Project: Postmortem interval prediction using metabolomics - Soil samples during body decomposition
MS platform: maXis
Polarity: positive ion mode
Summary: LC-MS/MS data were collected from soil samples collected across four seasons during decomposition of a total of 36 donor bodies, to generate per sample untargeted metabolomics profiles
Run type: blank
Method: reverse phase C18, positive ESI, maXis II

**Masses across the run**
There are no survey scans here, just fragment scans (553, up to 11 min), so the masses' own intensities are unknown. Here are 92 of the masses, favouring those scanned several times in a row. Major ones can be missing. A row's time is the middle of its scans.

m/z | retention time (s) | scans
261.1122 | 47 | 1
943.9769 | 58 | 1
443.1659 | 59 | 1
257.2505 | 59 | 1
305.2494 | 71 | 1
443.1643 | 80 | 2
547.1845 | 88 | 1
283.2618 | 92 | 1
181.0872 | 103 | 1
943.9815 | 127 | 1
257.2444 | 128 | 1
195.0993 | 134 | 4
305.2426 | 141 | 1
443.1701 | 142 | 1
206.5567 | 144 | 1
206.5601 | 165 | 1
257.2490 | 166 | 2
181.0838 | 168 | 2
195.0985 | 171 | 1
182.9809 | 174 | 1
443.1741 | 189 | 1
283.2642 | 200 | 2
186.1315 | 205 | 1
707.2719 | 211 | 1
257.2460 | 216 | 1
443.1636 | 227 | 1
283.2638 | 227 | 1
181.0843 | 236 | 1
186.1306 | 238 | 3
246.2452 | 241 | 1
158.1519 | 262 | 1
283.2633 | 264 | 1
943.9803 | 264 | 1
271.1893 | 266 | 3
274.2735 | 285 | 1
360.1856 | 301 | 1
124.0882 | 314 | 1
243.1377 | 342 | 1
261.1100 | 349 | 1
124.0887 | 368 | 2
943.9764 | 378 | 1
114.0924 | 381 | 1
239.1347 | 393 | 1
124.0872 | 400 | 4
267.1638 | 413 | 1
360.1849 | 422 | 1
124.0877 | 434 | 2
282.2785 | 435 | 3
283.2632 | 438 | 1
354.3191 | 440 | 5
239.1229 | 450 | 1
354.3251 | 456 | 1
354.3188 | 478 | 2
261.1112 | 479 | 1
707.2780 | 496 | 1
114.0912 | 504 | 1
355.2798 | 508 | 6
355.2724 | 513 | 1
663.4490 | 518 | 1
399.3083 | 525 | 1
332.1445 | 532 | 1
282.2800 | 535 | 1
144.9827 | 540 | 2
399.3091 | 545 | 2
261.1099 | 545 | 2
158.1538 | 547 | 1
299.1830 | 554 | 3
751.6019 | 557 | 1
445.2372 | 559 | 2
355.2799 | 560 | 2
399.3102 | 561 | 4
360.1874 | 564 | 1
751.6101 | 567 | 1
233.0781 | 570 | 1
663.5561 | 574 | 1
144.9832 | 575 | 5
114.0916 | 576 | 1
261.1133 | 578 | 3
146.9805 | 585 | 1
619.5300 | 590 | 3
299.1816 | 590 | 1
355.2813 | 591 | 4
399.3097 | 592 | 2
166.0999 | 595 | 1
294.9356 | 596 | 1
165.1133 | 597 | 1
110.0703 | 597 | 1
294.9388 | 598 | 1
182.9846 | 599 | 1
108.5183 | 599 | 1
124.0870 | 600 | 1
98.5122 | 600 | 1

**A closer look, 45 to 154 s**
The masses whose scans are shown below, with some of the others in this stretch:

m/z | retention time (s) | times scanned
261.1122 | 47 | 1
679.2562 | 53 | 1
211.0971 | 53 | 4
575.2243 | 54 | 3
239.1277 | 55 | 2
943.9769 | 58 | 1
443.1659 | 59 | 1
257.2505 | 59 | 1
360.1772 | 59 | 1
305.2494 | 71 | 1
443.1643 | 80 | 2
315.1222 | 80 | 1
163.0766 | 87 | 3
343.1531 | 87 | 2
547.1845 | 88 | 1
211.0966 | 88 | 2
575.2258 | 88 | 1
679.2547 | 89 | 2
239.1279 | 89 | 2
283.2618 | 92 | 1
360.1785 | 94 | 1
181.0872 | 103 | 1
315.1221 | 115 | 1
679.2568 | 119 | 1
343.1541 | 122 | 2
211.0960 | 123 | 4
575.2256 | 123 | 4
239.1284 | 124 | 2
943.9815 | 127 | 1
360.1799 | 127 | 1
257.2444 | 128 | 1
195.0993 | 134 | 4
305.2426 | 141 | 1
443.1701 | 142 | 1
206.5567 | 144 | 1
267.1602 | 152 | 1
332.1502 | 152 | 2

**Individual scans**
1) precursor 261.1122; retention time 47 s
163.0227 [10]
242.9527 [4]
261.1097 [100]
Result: Ion formula probably C13H18NaO4+. Another ion of the same compound would help confirm this.

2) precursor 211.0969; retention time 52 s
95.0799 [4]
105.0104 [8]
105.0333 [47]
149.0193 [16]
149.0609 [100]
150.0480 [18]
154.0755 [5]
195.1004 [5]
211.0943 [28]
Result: [M+H]+ of C11H14O4, probably 2-(2-Hydroxyethoxy)ethyl benzoate, O=C(OCCOCCO)c1ccccc1. Estimated probability 0.77. Likely class: Benzene and substituted derivatives. This scan alone may not settle the call.
Candidates for C11H14O4 [M+H]+, with the chance of each:
0.77 2-(2-Hydroxyethoxy)ethyl benzoate, O=C(OCCOCCO)c1ccccc1
0.23 none of these
Peak formulas, by exact mass:
105.0333: C7H5O+ benzoyl
149.0609: C9H9O2+ (*CCOC(=O)c1ccccc1)
211.0943: precursor

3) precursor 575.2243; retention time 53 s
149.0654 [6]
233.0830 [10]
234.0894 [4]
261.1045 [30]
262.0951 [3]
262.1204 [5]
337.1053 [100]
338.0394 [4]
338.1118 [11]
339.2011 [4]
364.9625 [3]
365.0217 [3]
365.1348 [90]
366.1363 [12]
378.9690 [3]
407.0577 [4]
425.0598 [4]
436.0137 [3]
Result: Likely formula C31H36O9 ([M+Na]+, ion C31H36NaO9+). Estimated probability 0.77.
Peak formulas, by exact mass:
233.0830: C13H13O4+

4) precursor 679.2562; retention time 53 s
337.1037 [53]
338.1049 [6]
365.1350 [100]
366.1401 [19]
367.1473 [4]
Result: Candidate ion formulas, none certain: C33H43O15+, score 0.38; C31H44NaO15+, score 0.10.

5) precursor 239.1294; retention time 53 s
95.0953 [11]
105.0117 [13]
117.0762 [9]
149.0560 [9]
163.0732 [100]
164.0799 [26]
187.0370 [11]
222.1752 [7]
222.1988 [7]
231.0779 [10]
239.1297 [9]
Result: Ion formula probably C13H19O4+. This scan alone may not settle the call. Much of the strong signal is not assigned to this ion.

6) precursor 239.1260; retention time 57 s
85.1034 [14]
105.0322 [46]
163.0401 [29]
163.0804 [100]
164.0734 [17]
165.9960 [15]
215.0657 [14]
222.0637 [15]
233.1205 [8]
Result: Ion formula C13H19O4+; adduct and structure open. This scan alone may not settle the call. Much of the strong signal is not assigned to this ion.

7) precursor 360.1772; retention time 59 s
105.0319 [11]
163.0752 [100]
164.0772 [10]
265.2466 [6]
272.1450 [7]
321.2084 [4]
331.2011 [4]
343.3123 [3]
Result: [M+NH4]+ of C20H22O5; best candidate, uncertain: Di(propylene glycol) dibenzoate, CC(COCC(C)OC(=O)c1ccccc1)OC(=O)c1ccccc1. Estimated probability 0.61.
Candidates for C20H22O5 [M+NH4]+, with the chance of each:
0.61 Di(propylene glycol) dibenzoate, CC(COCC(C)OC(=O)c1ccccc1)OC(=O)c1ccccc1
0.14 2-(2-benzoyloxypropoxy)propyl benzoate, CC(COC(=O)c1ccccc1)OCC(C)OC(=O)c1ccccc1
0.06 2-(1-benzoyloxypropan-2-yloxy)propyl benzoate, CC(COC(=O)c1ccccc1)OC(C)COC(=O)c1ccccc1
0.04 3-(3-benzoyloxypropoxy)propyl benzoate, O=C(OCCCOCCCOC(=O)c1ccccc1)c1ccccc1
0.15 none of these
Peak formulas, by exact mass:
105.0319: C7H5O+
163.0752: C10H11O2+ (C10H15NO3 lost)

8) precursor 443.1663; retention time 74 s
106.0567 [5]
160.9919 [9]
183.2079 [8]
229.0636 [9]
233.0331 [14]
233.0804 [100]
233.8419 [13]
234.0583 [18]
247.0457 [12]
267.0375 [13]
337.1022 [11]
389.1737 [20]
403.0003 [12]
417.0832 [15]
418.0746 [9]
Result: Likely formula C11H14O4 ([2M+Na]+, ion C22H28NaO8+). Another ion of the same compound would help confirm this. Estimated probability 0.74.
Peak formulas, by exact mass:
247.0457: C9H11O8+ (C13H17Na lost)
337.1022: C18H18NaO5+ (C4H10O3 lost)

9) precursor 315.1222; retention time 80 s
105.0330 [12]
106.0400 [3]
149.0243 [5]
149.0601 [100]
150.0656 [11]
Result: [M+H]+ of C18H18O5; probably Diethylene glycol dibenzoate, O=C(OCCOCCOC(=O)c1ccccc1)c1ccccc1 or a near isomer. Estimated probability 0.88.
Candidates for C18H18O5 [M+H]+, with the chance of each:
0.42 Diethylene glycol dibenzoate, O=C(OCCOCCOC(=O)c1ccccc1)c1ccccc1
0.58 none of these
Peak formulas, by exact mass:
105.0330: C7H5O+
149.0243: C8H5O3+ (C10H14O2 lost)
149.0601: C9H9O2+ (C9H10O3 lost)

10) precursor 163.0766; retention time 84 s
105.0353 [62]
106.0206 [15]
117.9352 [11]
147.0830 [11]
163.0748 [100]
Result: Likely formula C10H10O2 ([M+H]+, ion C10H11O2+). This scan alone may not settle the call. Estimated probability 0.76.
Candidates for C10H10O2 [M+H]+, with the chance of each:
0.25 Allyl benzoate, C=CCOC(=O)c1ccccc1
0.17 Benzoylacetone, CC(=O)CC(=O)c1ccccc1
0.03 cyclopropyl benzoate, O=C(OC1CC1)c1ccccc1
0.55 none of these
Peak formulas, by exact mass:
105.0353: C7H5O+ (C3H6O lost)
163.0748: precursor

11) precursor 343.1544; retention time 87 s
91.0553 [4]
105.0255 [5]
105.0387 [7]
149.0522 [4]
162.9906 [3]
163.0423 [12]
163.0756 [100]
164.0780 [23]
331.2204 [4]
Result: [M+H]+ of C20H22O5; best candidate, uncertain: Di(propylene glycol) dibenzoate, CC(COCC(C)OC(=O)c1ccccc1)OC(=O)c1ccccc1. Estimated probability 0.55. Likely class: Benzene and substituted derivatives. This scan alone may not settle the call.
Candidates for C20H22O5 [M+H]+, with the chance of each:
0.55 Di(propylene glycol) dibenzoate, CC(COCC(C)OC(=O)c1ccccc1)OC(=O)c1ccccc1
0.10 2-(2-benzoyloxypropoxy)propyl benzoate, CC(COC(=O)c1ccccc1)OCC(C)OC(=O)c1ccccc1
0.09 3-(3-benzoyloxypropoxy)propyl benzoate, O=C(OCCCOCCCOC(=O)c1ccccc1)c1ccccc1
0.08 2-(1-benzoyloxypropan-2-yloxy)propyl benzoate, CC(COC(=O)c1ccccc1)OC(C)COC(=O)c1ccccc1
0.18 none of these
Peak formulas, by exact mass:
163.0756: C10H11O2+ (C10H12O3 lost)

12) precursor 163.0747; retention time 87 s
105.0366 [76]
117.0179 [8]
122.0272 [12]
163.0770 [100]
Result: Ion formula probably C10H11O2+.

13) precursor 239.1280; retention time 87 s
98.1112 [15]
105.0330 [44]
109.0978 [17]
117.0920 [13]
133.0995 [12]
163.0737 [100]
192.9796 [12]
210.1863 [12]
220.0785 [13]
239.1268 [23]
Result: Likely formula C13H18O4 ([M+H]+, ion C13H19O4+). Estimated probability 0.84.
Candidates for C13H18O4 [M+H]+, with the chance of each:
0.17 3-(3-hydroxypropoxy)propyl benzoate, O=C(OCCCOCCCO)c1ccccc1
0.09 1-(2-hydroxypropoxy)propan-2-yl benzoate, CC(O)COCC(C)OC(=O)c1ccccc1
0.07 1-(1-hydroxypropan-2-yloxy)propan-2-yl benzoate, CC(CO)OCC(C)OC(=O)c1ccccc1
0.06 2-(2-hydroxypropoxy)propyl benzoate, CC(O)COC(C)COC(=O)c1ccccc1
0.61 none of these
Peak formulas, by exact mass:
105.0330: C7H5O+ (C6H14O3 lost)
117.0920: C6H13O2+ (C7H6O2 lost)
133.0995: C10H13+ (C3H6O4 lost)
163.0737: C10H11O2+ (C3H8O2 lost)
239.1268: precursor

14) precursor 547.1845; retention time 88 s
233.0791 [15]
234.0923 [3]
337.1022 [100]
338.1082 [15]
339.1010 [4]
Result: Candidate ion formulas, none certain: C25H31N4O8S+, score 0.09.

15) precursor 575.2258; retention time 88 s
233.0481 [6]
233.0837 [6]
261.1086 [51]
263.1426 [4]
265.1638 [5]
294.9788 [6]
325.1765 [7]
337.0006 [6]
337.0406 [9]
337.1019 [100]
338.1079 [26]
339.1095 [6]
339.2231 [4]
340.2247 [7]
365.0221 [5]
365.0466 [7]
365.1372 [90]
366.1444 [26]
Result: Ion formula probably C31H36NaO9+. This scan alone may not settle the call. Estimated probability 0.74.
Peak formulas, by exact mass:
261.1086: C13H18NaO4+
265.1638: C12H25O6+
337.1019: C18H18NaO5+

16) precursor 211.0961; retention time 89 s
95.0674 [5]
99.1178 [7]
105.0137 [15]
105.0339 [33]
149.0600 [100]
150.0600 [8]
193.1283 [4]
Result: [M+H]+ of C11H14O4, probably 2-(2-Hydroxyethoxy)ethyl benzoate, O=C(OCCOCCO)c1ccccc1. Estimated probability 0.74.
Candidates for C11H14O4 [M+H]+, with the chance of each:
0.74 2-(2-Hydroxyethoxy)ethyl benzoate, O=C(OCCOCCO)c1ccccc1
0.26 none of these
Peak formulas, by exact mass:
105.0339: C7H5O+ benzoyl
149.0600: C9H9O2+ (*CCOC(=O)c1ccccc1)

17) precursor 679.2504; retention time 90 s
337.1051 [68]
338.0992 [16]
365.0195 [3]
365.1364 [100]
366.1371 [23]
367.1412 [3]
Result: Candidate ion formulas, none certain: C40H39O10+, score 0.29.

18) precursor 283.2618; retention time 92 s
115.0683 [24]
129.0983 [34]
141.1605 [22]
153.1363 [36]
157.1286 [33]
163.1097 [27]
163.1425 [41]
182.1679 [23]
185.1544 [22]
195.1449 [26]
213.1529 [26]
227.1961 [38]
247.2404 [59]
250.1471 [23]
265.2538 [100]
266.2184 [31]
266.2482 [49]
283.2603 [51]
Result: Ion formula probably C18H35O2+. Much of the strong signal is not assigned to this ion.

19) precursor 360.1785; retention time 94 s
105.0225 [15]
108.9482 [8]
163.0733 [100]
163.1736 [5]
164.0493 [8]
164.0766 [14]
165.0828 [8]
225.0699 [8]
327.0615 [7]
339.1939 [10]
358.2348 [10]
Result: [M+NH4]+ of C20H22O5; probably Di(propylene glycol) dibenzoate, CC(COCC(C)OC(=O)c1ccccc1)OC(=O)c1ccccc1 or a near isomer. Estimated probability 0.72. Likely class: Benzene and substituted derivatives.
Candidates for C20H22O5 [M+NH4]+, with the chance of each:
0.42 Di(propylene glycol) dibenzoate, CC(COCC(C)OC(=O)c1ccccc1)OC(=O)c1ccccc1
0.19 2-(2-benzoyloxypropoxy)propyl benzoate, CC(COC(=O)c1ccccc1)OCC(C)OC(=O)c1ccccc1
0.09 2-(1-benzoyloxypropan-2-yloxy)propyl benzoate, CC(COC(=O)c1ccccc1)OC(C)COC(=O)c1ccccc1
0.06 3-(3-benzoyloxypropoxy)propyl benzoate, O=C(OCCCOCCCOC(=O)c1ccccc1)c1ccccc1
0.24 none of these
Peak formulas, by exact mass:
163.0733: C10H11O2+ (C10H15NO3 lost)

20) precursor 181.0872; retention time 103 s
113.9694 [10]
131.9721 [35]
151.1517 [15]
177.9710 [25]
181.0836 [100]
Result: Ion formula probably C10H13O3+. Another ion of the same compound would help confirm this.

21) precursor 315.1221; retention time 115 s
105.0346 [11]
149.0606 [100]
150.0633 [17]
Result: [M+H]+ of C18H18O5, probably Diethylene glycol dibenzoate, O=C(OCCOCCOC(=O)c1ccccc1)c1ccccc1. Estimated probability 0.75.
Candidates for C18H18O5 [M+H]+, with the chance of each:
0.75 Diethylene glycol dibenzoate, O=C(OCCOCCOC(=O)c1ccccc1)c1ccccc1
0.25 none of these
Peak formulas, by exact mass:
105.0346: C7H5O+ benzoyl
149.0606: C9H9O2+ (*CCOC(=O)c1ccccc1)

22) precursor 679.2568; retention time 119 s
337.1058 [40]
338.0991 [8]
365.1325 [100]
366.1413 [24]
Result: Candidate ion formulas, none certain: C33H43O15+, score 0.43.

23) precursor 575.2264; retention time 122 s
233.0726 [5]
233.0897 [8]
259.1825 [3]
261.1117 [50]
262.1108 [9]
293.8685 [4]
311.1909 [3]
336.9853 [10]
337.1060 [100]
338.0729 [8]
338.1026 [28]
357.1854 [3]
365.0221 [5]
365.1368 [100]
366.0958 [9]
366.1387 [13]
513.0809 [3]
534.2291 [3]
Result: Likely formula C31H36O9 ([M+Na]+, ion C31H36NaO9+). Estimated probability 0.77.

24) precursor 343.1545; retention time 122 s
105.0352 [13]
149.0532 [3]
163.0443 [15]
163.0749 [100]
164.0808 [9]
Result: [M+H]+ of C20H22O5; best candidate, uncertain: Di(propylene glycol) dibenzoate, CC(COCC(C)OC(=O)c1ccccc1)OC(=O)c1ccccc1. This scan alone may not settle the call. Estimated probability 0.57.
Candidates for C20H22O5 [M+H]+, with the chance of each:
0.57 Di(propylene glycol) dibenzoate, CC(COCC(C)OC(=O)c1ccccc1)OC(=O)c1ccccc1
0.10 2-(2-benzoyloxypropoxy)propyl benzoate, CC(COC(=O)c1ccccc1)OCC(C)OC(=O)c1ccccc1
0.09 3-(3-benzoyloxypropoxy)propyl benzoate, O=C(OCCCOCCCOC(=O)c1ccccc1)c1ccccc1
0.08 2-(1-benzoyloxypropan-2-yloxy)propyl benzoate, CC(COC(=O)c1ccccc1)OC(C)COC(=O)c1ccccc1
0.16 none of these
Peak formulas, by exact mass:
105.0352: C7H5O+
163.0749: C10H11O2+ (C10H12O3 lost)

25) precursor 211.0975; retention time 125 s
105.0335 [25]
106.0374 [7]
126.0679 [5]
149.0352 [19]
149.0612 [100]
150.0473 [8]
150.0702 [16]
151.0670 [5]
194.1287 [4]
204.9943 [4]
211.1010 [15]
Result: [M+H]+ of C11H14O4, probably 2-(2-Hydroxyethoxy)ethyl benzoate, O=C(OCCOCCO)c1ccccc1. This scan alone may not settle the call. Estimated probability 0.73.
Candidates for C11H14O4 [M+H]+, with the chance of each:
0.73 2-(2-Hydroxyethoxy)ethyl benzoate, O=C(OCCOCCO)c1ccccc1
0.27 none of these
Peak formulas, by exact mass:
105.0335: C7H5O+ benzoyl
149.0612: C9H9O2+ (*CCOC(=O)c1ccccc1)

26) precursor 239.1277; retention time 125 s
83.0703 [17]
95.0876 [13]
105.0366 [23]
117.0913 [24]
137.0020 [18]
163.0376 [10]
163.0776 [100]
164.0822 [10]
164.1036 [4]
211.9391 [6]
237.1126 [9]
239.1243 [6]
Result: Ion formula probably C13H19O4+. This scan alone may not settle the call. Much of the strong signal is not assigned to this ion.

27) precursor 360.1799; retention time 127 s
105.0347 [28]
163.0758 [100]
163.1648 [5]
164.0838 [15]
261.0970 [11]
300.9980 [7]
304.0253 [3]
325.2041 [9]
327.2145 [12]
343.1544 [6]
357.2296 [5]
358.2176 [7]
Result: [M+NH4]+ of C20H22O5; best candidate, uncertain: Di(propylene glycol) dibenzoate, CC(COCC(C)OC(=O)c1ccccc1)OC(=O)c1ccccc1. Estimated probability 0.60. Likely class: Benzene and substituted derivatives.
Candidates for C20H22O5 [M+NH4]+, with the chance of each:
0.60 Di(propylene glycol) dibenzoate, CC(COCC(C)OC(=O)c1ccccc1)OC(=O)c1ccccc1
0.14 2-(2-benzoyloxypropoxy)propyl benzoate, CC(COC(=O)c1ccccc1)OCC(C)OC(=O)c1ccccc1
0.06 2-(1-benzoyloxypropan-2-yloxy)propyl benzoate, CC(COC(=O)c1ccccc1)OC(C)COC(=O)c1ccccc1
0.04 3-(3-benzoyloxypropoxy)propyl benzoate, O=C(OCCCOCCCOC(=O)c1ccccc1)c1ccccc1
0.16 none of these
Peak formulas, by exact mass:
105.0347: C7H5O+
163.0758: C10H11O2+ (C10H15NO3 lost)
343.1544: C20H23O5+ (NH3 lost)

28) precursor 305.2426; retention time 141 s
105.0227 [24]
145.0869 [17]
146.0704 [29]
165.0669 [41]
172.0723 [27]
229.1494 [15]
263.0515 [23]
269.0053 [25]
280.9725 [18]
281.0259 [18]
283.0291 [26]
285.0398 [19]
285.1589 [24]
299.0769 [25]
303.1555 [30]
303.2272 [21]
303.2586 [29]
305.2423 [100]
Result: Ion formula probably C18H34NaO2+. Another ion of the same compound would help confirm this. Much of the strong signal is not assigned to this ion.

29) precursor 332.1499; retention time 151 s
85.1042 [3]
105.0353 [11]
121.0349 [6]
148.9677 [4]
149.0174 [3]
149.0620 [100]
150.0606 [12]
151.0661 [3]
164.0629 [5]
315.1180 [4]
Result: Ion formula C18H22NO5+; adduct and structure open. This scan alone may not settle the call. Much of the strong signal is not assigned to this ion.

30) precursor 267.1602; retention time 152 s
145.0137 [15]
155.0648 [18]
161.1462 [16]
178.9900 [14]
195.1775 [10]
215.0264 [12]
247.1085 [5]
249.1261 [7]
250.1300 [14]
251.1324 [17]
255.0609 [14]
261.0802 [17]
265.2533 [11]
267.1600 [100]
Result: Ion formula probably C15H23O4+. This scan alone may not settle the call.

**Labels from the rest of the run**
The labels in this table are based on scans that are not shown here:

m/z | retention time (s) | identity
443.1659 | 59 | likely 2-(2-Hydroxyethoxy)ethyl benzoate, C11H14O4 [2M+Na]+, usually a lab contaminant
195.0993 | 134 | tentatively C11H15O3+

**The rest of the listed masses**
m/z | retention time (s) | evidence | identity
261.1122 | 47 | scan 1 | tentatively C13H18NaO4+
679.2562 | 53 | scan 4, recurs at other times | unknown (perhaps background, or a peak's tail)
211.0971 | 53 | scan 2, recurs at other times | likely 2-(2-Hydroxyethoxy)ethyl benzoate, C11H14O4 [M+H]+, usually a lab contaminant (perhaps background, or a peak's tail)
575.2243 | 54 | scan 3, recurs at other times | probably C31H36O9 [M+Na]+ (perhaps background, or a peak's tail)
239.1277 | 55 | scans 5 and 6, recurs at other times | tentatively C13H19O4+ (the spectrum may be mixed) (perhaps background, or a peak's tail)
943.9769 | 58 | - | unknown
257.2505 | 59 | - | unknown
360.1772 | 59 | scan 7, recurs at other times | tentatively Di(propylene glycol) dibenzoate, C20H22O5 [M+NH4]+, usually a lab contaminant (perhaps background, or a peak's tail)
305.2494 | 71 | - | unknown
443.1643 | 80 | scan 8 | probably C11H14O4 [2M+Na]+
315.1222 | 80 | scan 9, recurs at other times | likely Diethylene glycol dibenzoate or an isomer, C18H18O5 [M+H]+, usually a lab contaminant (perhaps background, or a peak's tail)
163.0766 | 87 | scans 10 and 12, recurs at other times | probably C10H10O2 [M+H]+ (perhaps background, or a peak's tail)
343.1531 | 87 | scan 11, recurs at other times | tentatively Di(propylene glycol) dibenzoate, C20H22O5 [M+H]+, usually a lab contaminant (perhaps background, or a peak's tail)
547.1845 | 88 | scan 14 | unknown
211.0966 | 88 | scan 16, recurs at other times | likely 2-(2-Hydroxyethoxy)ethyl benzoate, C11H14O4 [M+H]+, usually a lab contaminant (perhaps background, or a peak's tail)
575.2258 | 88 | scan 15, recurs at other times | tentatively C31H36NaO9+ (perhaps background, or a peak's tail)
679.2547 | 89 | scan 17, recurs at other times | unknown (perhaps background, or a peak's tail)
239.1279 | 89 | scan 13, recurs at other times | probably C13H18O4 [M+H]+ (perhaps background, or a peak's tail)
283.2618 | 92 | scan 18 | tentatively C18H35O2+ (the spectrum may be mixed)
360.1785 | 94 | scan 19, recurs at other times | likely Di(propylene glycol) dibenzoate or an isomer, C20H22O5 [M+NH4]+, usually a lab contaminant (perhaps background, or a peak's tail)
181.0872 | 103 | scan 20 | tentatively C10H13O3+
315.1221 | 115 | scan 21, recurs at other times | likely Diethylene glycol dibenzoate, C18H18O5 [M+H]+, usually a lab contaminant (perhaps background, or a peak's tail)
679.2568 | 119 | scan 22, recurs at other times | unknown (perhaps background, or a peak's tail)
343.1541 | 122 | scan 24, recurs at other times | tentatively Di(propylene glycol) dibenzoate, C20H22O5 [M+H]+, usually a lab contaminant (perhaps background, or a peak's tail)
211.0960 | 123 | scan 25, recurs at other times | likely 2-(2-Hydroxyethoxy)ethyl benzoate, C11H14O4 [M+H]+, usually a lab contaminant (perhaps background, or a peak's tail)
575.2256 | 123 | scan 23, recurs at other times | probably C31H36O9 [M+Na]+ (perhaps background, or a peak's tail)
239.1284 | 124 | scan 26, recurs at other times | tentatively C13H19O4+ (the spectrum may be mixed) (perhaps background, or a peak's tail)
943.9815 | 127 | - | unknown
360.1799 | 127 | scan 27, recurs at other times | tentatively Di(propylene glycol) dibenzoate, C20H22O5 [M+NH4]+, usually a lab contaminant (perhaps background, or a peak's tail)
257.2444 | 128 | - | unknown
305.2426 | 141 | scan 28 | tentatively C18H34NaO2+ (the spectrum may be mixed)
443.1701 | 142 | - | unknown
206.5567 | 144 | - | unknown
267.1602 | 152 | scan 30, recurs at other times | tentatively C15H23O4+ (perhaps background, or a peak's tail)
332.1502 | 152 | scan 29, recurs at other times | probably C18H22NO5+ (the spectrum may be mixed) (perhaps background, or a peak's tail)